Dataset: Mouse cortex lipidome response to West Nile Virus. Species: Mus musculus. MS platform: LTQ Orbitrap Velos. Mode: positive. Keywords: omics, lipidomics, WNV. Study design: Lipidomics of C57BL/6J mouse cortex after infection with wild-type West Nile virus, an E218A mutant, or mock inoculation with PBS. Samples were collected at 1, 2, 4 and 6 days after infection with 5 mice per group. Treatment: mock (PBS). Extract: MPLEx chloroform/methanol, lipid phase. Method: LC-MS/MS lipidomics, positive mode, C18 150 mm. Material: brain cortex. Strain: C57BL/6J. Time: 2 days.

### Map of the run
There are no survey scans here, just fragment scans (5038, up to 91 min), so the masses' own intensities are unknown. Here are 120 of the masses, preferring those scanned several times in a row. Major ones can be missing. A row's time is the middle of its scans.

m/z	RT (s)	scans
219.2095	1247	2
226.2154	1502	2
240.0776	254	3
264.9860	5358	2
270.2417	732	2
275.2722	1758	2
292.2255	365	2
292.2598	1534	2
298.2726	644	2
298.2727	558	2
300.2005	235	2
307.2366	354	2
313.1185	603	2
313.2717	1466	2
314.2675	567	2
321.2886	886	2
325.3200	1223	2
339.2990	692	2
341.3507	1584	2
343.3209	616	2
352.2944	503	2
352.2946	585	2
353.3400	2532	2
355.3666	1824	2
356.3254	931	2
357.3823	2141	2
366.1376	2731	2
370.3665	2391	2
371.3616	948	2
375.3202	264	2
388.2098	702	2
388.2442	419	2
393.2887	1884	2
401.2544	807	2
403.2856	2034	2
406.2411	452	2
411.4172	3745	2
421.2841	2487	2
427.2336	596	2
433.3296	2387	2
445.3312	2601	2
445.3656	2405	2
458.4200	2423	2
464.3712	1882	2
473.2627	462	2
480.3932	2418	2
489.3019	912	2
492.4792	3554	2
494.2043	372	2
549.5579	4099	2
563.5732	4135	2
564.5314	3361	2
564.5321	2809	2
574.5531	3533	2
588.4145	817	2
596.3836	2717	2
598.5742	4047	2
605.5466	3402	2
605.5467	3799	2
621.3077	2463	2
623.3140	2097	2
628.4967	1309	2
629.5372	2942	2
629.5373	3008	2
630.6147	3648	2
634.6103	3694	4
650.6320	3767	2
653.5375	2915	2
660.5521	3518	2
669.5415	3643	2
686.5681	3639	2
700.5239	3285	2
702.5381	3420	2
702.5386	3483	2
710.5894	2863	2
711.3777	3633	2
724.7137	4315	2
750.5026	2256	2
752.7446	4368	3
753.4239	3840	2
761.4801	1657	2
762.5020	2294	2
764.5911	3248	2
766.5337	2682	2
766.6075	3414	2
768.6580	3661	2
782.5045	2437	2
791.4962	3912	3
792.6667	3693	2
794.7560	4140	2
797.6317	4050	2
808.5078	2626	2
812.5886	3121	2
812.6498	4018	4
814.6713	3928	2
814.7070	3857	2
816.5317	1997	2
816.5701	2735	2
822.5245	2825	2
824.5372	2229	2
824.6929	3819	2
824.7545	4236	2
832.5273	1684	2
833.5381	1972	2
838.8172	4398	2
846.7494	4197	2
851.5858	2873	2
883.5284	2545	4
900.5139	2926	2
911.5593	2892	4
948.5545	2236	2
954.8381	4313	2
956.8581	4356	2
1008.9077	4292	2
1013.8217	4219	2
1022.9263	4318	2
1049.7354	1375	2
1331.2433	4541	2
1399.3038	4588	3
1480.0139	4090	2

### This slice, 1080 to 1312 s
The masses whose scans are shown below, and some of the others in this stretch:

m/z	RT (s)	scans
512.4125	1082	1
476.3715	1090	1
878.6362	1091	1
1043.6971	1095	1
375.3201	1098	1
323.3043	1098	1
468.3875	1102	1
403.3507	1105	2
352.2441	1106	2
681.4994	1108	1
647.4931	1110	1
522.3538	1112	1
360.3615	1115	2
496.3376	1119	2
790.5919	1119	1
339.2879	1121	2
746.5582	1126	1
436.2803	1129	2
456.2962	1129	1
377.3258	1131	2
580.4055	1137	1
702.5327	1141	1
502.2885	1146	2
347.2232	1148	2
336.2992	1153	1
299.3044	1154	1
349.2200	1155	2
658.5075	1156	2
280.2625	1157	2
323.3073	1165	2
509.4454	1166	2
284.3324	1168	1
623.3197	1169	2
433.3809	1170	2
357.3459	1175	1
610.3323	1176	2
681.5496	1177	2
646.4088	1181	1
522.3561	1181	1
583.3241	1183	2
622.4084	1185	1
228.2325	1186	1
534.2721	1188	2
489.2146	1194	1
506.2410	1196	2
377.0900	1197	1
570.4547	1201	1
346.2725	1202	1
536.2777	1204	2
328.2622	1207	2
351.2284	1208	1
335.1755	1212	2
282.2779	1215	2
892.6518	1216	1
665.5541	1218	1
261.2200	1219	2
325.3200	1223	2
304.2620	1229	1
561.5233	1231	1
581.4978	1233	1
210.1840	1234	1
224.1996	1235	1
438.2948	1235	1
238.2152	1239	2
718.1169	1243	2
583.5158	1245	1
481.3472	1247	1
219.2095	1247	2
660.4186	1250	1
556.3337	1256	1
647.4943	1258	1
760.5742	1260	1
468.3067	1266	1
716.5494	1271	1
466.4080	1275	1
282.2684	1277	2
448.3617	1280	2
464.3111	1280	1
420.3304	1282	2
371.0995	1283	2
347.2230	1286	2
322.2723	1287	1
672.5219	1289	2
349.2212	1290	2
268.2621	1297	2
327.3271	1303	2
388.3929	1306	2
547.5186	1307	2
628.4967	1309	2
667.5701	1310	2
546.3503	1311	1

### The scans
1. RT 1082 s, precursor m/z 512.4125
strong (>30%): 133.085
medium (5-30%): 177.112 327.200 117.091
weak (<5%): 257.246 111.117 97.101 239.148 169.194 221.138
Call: C26H58NO8+; most likely C26H54O8 as [M+NH4]+. No structure assigned. (p = 0.93).
Candidates for C26H54O8 [M+NH4]+, with the chance of each:
- 0.38 Dodecylheptaglycol, CCCCCCCCCCCCOCCOCCOCCOCCOCCOCCOCCO
- 0.04 CCCCCCCCCCC(C)OCCOCCOCCOCCOCCOCCOCCO (in silico)
- 0.04 CCCCCCCC(CCCC)OCCOCCOCCOCCOCCOCCOCCO
- 0.54 not listed
Annotated peaks:
- 111.117 C8H15+
- 117.091 C6H13O2+
- 133.085 C6H13O3+
- 177.112 C8H17O4+
- 257.246 C16H33O2+
- 327.200 C14H31O8+

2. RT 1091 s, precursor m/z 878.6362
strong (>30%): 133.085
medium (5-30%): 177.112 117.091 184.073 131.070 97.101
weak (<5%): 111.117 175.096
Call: [M+NH4]+ of C43H88O16; a weak lead is CCCCCCCCCCCCCOCCOCCOCCOCCOCCOCCOCCOCCOCCOCCOCCOCCOCCOCCOCCO or something close to it. (p = 0.50).
Candidates for C43H88O16 [M+NH4]+, with the chance of each:
- 0.24 CCCCCCCCCCCCCOCCOCCOCCOCCOCCOCCOCCOCCOCCOCCOCCOCCOCCOCCOCCO
- 0.12 CC(C)CCCCCCCCCCOCCOCCOCCOCCOCCOCCOCCOCCOCCOCCOCCOCCOCCOCCOCCO
- 0.64 not listed
Annotated peaks:
- 97.101 C7H13+
- 111.117 C8H15+
- 117.091 C6H13O2+
- 131.070 C6H11O3+
- 133.085 C6H13O3+
- 177.112 C8H17O4+

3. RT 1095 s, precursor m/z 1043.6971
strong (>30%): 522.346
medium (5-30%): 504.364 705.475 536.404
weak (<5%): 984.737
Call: Best ion formula, uncertain: C52H105N2O14P2+. This ion alone may not settle the call. Much of the strong signal is not assigned to this ion.

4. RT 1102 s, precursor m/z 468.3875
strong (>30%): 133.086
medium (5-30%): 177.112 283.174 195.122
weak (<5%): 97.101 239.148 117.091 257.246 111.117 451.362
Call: [M+NH4]+ of C24H50O7; a weak lead is Hexaethylene glycol monododecyl ether, CCCCCCCCCCCCOCCOCCOCCOCCOCCOCCO or something close to it. (p = 0.52). Class: Organooxygen compounds.
Candidates for C24H50O7 [M+NH4]+, with the chance of each:
- 0.34 Hexaethylene glycol monododecyl ether, CCCCCCCCCCCCOCCOCCOCCOCCOCCOCCO
- 0.66 not listed
Annotated peaks:
- 97.101 C7H13+
- 117.091 C6H13O2+
- 195.122 C8H19O5+
- 239.148 C10H23O6+
- 283.174 C12H27O7+

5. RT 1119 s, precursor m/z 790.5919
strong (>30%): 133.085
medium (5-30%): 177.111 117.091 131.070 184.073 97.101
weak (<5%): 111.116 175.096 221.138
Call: Low-mass fragments fit 133.085 C6H13O3+, 131.070 C6H11O3+, 117.091 C6H13O2+, 97.101 C7H13+.

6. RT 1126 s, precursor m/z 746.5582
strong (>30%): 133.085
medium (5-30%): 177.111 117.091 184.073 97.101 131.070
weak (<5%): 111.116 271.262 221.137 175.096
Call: [M+NH4]+ of C37H76O13; a weak lead is CCCCCCCCCCCCCOCCOCCOCCOCCOCCOCCOCCOCCOCCOCCOCCOCCO or something close to it. (p = 0.51).
Candidates for C37H76O13 [M+NH4]+, with the chance of each:
- 0.35 CCCCCCCCCCCCCOCCOCCOCCOCCOCCOCCOCCOCCOCCOCCOCCOCCO
- 0.06 CC(C)CCCCCCCCCCOCCOCCOCCOCCOCCOCCOCCOCCOCCOCCOCCOCCO
- 0.59 not listed
Annotated peaks:
- 97.101 C7H13+
- 111.116 C8H15+
- 117.091 C6H13O2+
- 131.070 C6H11O3+
- 133.085 C6H13O3+
- 177.111 C8H17O4+

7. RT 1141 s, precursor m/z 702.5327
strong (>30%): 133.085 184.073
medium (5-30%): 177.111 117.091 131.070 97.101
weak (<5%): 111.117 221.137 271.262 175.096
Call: Low-mass fragments fit 133.085 C6H13O3+, 131.070 C6H11O3+, 117.091 C6H13O2+, 97.101 C7H13+.

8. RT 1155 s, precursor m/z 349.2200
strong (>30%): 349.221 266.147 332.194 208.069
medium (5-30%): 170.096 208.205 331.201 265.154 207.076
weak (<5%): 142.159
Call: Tentative formulas, best first: C16H30N4NaO3+, score 0.09. Mass differences fit NH3 to 332.194. Low-mass fragments fit 142.159 C9H20N+.

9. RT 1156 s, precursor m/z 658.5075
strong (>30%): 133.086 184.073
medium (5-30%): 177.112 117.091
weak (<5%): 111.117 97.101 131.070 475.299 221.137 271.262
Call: Low-mass fragments fit 133.086 C6H13O3+, 117.091 C6H13O2+.

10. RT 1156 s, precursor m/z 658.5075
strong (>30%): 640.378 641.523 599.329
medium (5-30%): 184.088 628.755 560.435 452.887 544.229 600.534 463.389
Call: The ion is C33H72NO11+. A better scan would help confirm this. Much of the strong signal is not assigned to this ion.

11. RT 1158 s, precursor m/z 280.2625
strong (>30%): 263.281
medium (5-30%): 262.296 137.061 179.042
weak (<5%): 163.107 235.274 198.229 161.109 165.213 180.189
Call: The ion is C18H34NO+. A better scan would help confirm this. Much of the strong signal is not assigned to this ion.

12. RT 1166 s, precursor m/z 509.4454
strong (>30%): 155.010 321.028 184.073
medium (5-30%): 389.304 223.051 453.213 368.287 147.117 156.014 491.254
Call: Low-mass fragments fit 147.117 C11H15+.

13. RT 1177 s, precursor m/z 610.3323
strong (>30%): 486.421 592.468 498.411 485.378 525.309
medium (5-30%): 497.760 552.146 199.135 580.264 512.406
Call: Likely siloxane background ion. A better scan would help confirm this. (p = 0.93)

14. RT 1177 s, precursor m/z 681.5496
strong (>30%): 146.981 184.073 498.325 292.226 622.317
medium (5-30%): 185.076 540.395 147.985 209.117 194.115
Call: Not annotated.

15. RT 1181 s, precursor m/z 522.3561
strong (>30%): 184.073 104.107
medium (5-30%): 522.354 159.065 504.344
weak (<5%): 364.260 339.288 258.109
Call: The ion is C26H53NO7P+. (p = 1.00).
Annotated peaks:
- 104.107 C5H14NO+
- 159.065 C7H11O4+
- 184.073 C5H15NO4P+
- 364.260 C18H39NO4P+
- 504.344 C26H51NO6P+ (H2O lost)
- 522.354 C26H53NO7P+ (precursor)

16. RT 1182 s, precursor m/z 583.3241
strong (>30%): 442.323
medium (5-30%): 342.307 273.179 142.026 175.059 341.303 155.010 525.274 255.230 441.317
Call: C27H52O11P+; most likely C27H51O11P as [M+H]+. No structure assigned.

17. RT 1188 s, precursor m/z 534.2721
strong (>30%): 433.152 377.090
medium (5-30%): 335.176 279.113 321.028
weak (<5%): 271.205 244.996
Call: Best ion formula, uncertain: C34H36N3O3+. A better scan would help confirm this. (p = 0.74).
Annotated peaks:
- 271.205 C19H27O+
- 279.113 C17H15N2O2+
- 335.176 C21H23N2O2+
- 377.090 C24H13N2O3+
- 433.152 C28H21N2O3+

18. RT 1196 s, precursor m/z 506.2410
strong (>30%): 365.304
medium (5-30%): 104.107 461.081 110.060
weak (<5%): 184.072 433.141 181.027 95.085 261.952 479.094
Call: Low-mass fragments fit 110.060 C6H8NO+, 104.107 C5H14NO+.

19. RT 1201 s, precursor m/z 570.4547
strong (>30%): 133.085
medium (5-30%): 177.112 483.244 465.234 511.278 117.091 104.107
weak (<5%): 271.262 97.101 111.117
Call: C29H64NO9+; most likely C29H60O9 as [M+NH4]+. No structure assigned. (p = 0.83).
Candidates for C29H60O9 [M+NH4]+, with the chance of each:
- 0.43 CCCCCCCCCCCCCOCCOCCOCCOCCOCCOCCOCCOCCO
- 0.15 CCCCCCCCCCCC(C)OCCOCCOCCOCCOCCOCCOCCOCCO
- 0.05 CC(C)CCCCCCCCCCOCCOCCOCCOCCOCCOCCOCCOCCO
- 0.37 not listed
Annotated peaks:
- 97.101 C7H13+
- 111.117 C8H15+
- 117.091 C6H13O2+
- 133.085 C6H13O3+
- 177.112 C8H17O4+
- 271.262 C17H35O2+

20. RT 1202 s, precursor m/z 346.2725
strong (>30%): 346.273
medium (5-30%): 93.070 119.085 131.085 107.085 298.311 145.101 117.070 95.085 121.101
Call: The ion is C22H36NO2+. (p = 1.00).
Annotated peaks:
- 93.070 C7H9+
- 95.085 C7H11+
- 107.085 C8H11+
- 117.070 C9H9+
- 119.085 C9H11+
- 121.101 C9H13+
- 131.085 C10H11+
- 145.101 C11H13+
- 346.273 C22H36NO2+ (precursor)

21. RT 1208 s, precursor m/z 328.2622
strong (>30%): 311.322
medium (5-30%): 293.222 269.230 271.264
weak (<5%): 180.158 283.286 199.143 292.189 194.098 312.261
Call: Best ion formula, uncertain: C22H34NO+. A better scan would help confirm this. Much of the strong signal is not assigned to this ion.

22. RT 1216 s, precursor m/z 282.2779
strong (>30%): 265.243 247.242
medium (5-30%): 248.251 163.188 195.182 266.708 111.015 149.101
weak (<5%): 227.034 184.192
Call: Best ion formula, uncertain: C18H36NO+.

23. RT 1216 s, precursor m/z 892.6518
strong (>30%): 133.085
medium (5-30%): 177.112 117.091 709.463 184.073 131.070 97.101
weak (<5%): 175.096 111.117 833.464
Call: [M+NH4]+ of C44H90O16; a weak lead is CCCCCCCCCCCCCCOCCOCCOCCOCCOCCOCCOCCOCCOCCOCCOCCOCCOCCOCCOCCO or something close to it. (p = 0.51). Class: Organooxygen compounds.
Candidates for C44H90O16 [M+NH4]+, with the chance of each:
- 0.36 CCCCCCCCCCCCCCOCCOCCOCCOCCOCCOCCOCCOCCOCCOCCOCCOCCOCCOCCOCCO
- 0.64 not listed
Annotated peaks:
- 97.101 C7H13+
- 117.091 C6H13O2+
- 131.070 C6H11O3+
- 133.085 C6H13O3+
- 175.096 C8H15O4+
- 177.112 C8H17O4+

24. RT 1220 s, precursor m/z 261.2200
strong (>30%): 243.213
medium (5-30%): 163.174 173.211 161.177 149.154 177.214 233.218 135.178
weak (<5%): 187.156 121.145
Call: The ion is C18H29O+. A better scan would help confirm this.

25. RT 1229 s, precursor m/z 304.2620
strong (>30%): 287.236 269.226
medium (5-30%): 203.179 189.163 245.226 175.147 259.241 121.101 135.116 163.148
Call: The ion is C20H34NO+. (p = 1.00).
Annotated peaks:
- 121.101 C9H13+
- 135.116 C10H15+
- 163.148 C12H19+
- 175.147 C13H19+
- 189.163 C14H21+
- 203.179 C15H23+
- 245.226 C18H29+ (C2H5NO lost)
- 259.241 C19H31+ (CH3NO lost)
- 269.226 C20H29+ (H2O + NH3 lost)
- 287.236 C20H31O+ (NH3 lost)

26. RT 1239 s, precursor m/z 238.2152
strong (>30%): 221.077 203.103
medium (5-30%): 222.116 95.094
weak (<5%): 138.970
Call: The ion is C15H28NO+. A better scan would help confirm this. Much of the strong signal is not assigned to this ion.

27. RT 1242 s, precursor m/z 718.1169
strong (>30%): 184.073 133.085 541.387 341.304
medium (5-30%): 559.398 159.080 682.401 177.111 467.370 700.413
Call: Low-mass fragments fit 133.085 C6H13O3+.

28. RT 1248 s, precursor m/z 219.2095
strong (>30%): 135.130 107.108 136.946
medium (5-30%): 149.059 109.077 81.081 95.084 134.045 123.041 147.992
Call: The ion is C16H27+. A better scan would help confirm this. Much of the strong signal is not assigned to this ion.

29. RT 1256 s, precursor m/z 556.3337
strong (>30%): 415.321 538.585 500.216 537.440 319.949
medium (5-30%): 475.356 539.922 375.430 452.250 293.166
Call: [M+H]+ of LPE 24:5, C29H50NO7P (rule-based lipid annotation).
Annotated peaks:
- 415.321 C27H43O3+

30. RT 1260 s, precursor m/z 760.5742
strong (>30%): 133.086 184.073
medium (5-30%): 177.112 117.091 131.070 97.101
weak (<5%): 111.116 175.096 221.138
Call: Low-mass fragments fit 133.086 C6H13O3+, 117.091 C6H13O2+, 97.101 C7H13+.

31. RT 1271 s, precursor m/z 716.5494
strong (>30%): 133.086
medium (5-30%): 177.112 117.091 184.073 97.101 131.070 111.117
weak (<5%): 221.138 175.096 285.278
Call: [M+NH4]+ of C36H74O12; a weak lead is CCCCCCCCCCCCCCOCCOCCOCCOCCOCCOCCOCCOCCOCCOCCOCCO or something close to it. (p = 0.52).
Annotated peaks:
- 97.101 C7H13+
- 111.117 C8H15+
- 117.091 C6H13O2+
- 131.070 C6H11O3+
- 133.086 C6H13O3+
- 177.112 C8H17O4+

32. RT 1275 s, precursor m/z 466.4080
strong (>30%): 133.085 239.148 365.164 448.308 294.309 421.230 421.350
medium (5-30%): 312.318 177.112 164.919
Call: Best ion formula, uncertain: C25H56NO6+. This spectrum alone may not be enough to confirm it. (p = 0.64).
Candidates for C25H52O6 [M+NH4]+, with the chance of each:
- 0.29 CCCCCCCCCCCCCCCOCCOCCOCCOCCOCCO
- 0.71 not listed
Annotated peaks:
- 239.148 C10H23O6+
- 421.350 C23H49O6+ (C2H7N lost)

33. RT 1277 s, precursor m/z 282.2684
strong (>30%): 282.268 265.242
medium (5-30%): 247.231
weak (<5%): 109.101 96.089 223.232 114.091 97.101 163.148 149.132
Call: Mass differences fit NH3 to 265.242.

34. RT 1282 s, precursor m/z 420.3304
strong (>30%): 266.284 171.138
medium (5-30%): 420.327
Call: Best ion formula, uncertain: C22H46NO6+. (p = 0.65).
Annotated peaks:
- 171.138 C10H19O2+
- 266.284 C18H36N+
- 420.327 C22H46NO6+ (precursor)

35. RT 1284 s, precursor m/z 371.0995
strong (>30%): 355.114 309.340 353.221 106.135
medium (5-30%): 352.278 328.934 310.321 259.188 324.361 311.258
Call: Likely siloxane background ion. A better scan would help confirm this. (p = 0.93)

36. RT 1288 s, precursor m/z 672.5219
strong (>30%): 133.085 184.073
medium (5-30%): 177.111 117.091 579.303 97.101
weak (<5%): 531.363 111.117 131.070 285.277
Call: Low-mass fragments fit 133.085 C6H13O3+, 117.091 C6H13O2+, 97.101 C7H13+.

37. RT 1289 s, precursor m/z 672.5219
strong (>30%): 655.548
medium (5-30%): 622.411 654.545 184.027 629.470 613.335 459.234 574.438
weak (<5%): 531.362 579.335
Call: The ion is C34H74NO11+. A better scan would help confirm this. Much of the strong signal is not assigned to this ion.

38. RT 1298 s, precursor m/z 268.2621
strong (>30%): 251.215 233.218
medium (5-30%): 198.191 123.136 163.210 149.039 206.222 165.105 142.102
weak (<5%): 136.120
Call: The ion is C17H34NO+. A better scan would help confirm this. Much of the strong signal is not assigned to this ion.

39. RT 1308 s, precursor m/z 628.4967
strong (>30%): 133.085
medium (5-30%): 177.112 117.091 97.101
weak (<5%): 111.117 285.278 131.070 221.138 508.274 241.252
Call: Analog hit: Polidocanol | CCCCCCCCCCCCOCCOCCOCCOCCOCCOCCOCCOCCOCCO | [M+NH4]+ | delta +28.0313 | +C2H4. Likely C32H66O10, observed as [M+NH4]+. Most simply C2H4 more (chain two carbons longer, or two methyls), position undetermined. The formula is firmer than the structure.
Annotated peaks:
- 97.101 C7H13+
- 111.117 C8H15+
- 117.091 C6H13O2+
- 131.070 C6H11O3+
- 133.085 C6H13O3+
- 177.112 C8H17O4+
- 221.138 C10H21O5+
- 241.252 C16H33O+
- 285.278 C18H37O2+

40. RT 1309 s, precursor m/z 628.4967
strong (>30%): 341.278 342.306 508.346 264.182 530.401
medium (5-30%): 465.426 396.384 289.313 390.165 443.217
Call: The ion is C32H70NO10+. A better scan would help confirm this.

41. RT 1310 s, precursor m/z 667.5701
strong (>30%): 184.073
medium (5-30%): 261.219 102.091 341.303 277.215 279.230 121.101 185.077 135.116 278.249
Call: Low-mass fragments fit 135.116 C10H15+, 121.101 C9H13+.

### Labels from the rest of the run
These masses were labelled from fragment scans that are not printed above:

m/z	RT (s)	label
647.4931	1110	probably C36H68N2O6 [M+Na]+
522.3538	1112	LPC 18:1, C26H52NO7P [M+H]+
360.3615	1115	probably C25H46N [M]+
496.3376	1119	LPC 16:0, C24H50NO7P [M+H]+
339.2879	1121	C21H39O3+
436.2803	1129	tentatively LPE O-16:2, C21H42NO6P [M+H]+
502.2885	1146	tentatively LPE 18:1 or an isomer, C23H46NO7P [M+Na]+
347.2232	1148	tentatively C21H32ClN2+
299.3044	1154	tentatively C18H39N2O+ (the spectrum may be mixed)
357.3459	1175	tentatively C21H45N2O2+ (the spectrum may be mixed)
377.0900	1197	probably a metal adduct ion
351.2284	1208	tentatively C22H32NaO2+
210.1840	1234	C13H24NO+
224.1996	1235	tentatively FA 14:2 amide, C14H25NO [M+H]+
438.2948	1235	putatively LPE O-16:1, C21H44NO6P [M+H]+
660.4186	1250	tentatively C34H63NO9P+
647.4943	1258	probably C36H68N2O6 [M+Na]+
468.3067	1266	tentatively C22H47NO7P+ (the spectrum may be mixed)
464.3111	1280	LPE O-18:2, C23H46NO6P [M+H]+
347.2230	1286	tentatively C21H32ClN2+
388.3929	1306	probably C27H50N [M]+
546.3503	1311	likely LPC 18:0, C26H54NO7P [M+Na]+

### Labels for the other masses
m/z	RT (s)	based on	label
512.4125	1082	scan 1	probably C26H54O8 [M+NH4]+
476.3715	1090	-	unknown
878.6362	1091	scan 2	tentatively CCCCCCCCCCCCCOCCOCCOCCOCCOCCOCCOCCOCCOCCOCCOCCOCCOCCOCCOCCO or an isomer, C43H88O16 [M+NH4]+, usually a lab contaminant
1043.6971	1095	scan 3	tentatively C52H105N2O14P2+ (the spectrum may be mixed)
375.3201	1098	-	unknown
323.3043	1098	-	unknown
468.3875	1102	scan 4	tentatively Hexaethylene glycol monododecyl ether or an isomer, C24H50O7 [M+NH4]+, usually a lab contaminant
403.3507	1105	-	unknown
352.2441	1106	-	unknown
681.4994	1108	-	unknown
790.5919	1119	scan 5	unknown
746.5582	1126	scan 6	tentatively CCCCCCCCCCCCCOCCOCCOCCOCCOCCOCCOCCOCCOCCOCCOCCOCCO or an isomer, C37H76O13 [M+NH4]+, usually a lab contaminant
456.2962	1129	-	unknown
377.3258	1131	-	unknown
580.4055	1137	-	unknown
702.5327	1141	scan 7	unknown
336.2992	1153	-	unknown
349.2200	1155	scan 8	unknown
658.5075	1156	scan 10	probably C33H72NO11+ (the spectrum may be mixed)
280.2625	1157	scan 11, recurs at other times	probably C18H34NO+ (the spectrum may be mixed) (perhaps background, or a peak's tail)
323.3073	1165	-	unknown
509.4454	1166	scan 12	unknown
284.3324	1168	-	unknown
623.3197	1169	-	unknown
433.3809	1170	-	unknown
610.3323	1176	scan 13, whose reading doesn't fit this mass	unknown
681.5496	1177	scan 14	unknown
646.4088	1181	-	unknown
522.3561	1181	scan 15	C26H53NO7P+
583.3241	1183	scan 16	probably C27H51O11P [M+H]+
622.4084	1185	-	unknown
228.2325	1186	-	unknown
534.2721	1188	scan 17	tentatively C34H36N3O3+
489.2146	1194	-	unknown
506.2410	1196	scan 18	unknown
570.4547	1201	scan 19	probably C29H60O9 [M+NH4]+
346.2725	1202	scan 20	C22H36NO2+
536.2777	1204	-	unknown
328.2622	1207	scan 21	tentatively C22H34NO+ (the spectrum may be mixed)
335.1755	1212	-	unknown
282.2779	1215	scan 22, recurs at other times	tentatively C18H36NO+ (perhaps background, or a peak's tail)
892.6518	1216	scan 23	tentatively CCCCCCCCCCCCCCOCCOCCOCCOCCOCCOCCOCCOCCOCCOCCOCCOCCOCCOCCOCCO or an isomer, C44H90O16 [M+NH4]+, usually a lab contaminant
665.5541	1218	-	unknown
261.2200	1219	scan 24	probably C18H29O+
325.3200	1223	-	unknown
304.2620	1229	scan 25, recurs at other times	C20H34NO+ (perhaps background, or a peak's tail)
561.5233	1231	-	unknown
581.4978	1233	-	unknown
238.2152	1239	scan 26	probably C15H28NO+ (the spectrum may be mixed)
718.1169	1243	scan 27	unknown
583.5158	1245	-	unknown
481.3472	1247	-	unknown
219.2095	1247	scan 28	probably C16H27+ (the spectrum may be mixed)
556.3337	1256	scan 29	LPE 24:5, C29H50NO7P [M+H]+
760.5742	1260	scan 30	unknown
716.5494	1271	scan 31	tentatively CCCCCCCCCCCCCCOCCOCCOCCOCCOCCOCCOCCOCCOCCOCCOCCO or an isomer, C36H74O12 [M+NH4]+, usually a lab contaminant
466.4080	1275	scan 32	tentatively C25H56NO6+
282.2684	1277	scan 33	unknown
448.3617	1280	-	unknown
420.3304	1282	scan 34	tentatively C22H46NO6+
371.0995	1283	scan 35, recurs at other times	probably a siloxane background ion (perhaps background, or a peak's tail)
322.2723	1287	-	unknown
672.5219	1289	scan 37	probably C34H74NO11+ (the spectrum may be mixed)
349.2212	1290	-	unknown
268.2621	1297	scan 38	probably C17H34NO+ (the spectrum may be mixed)
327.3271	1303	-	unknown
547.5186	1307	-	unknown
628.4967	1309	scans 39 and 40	probably C32H66O10 [M+NH4]+
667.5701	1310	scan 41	unknown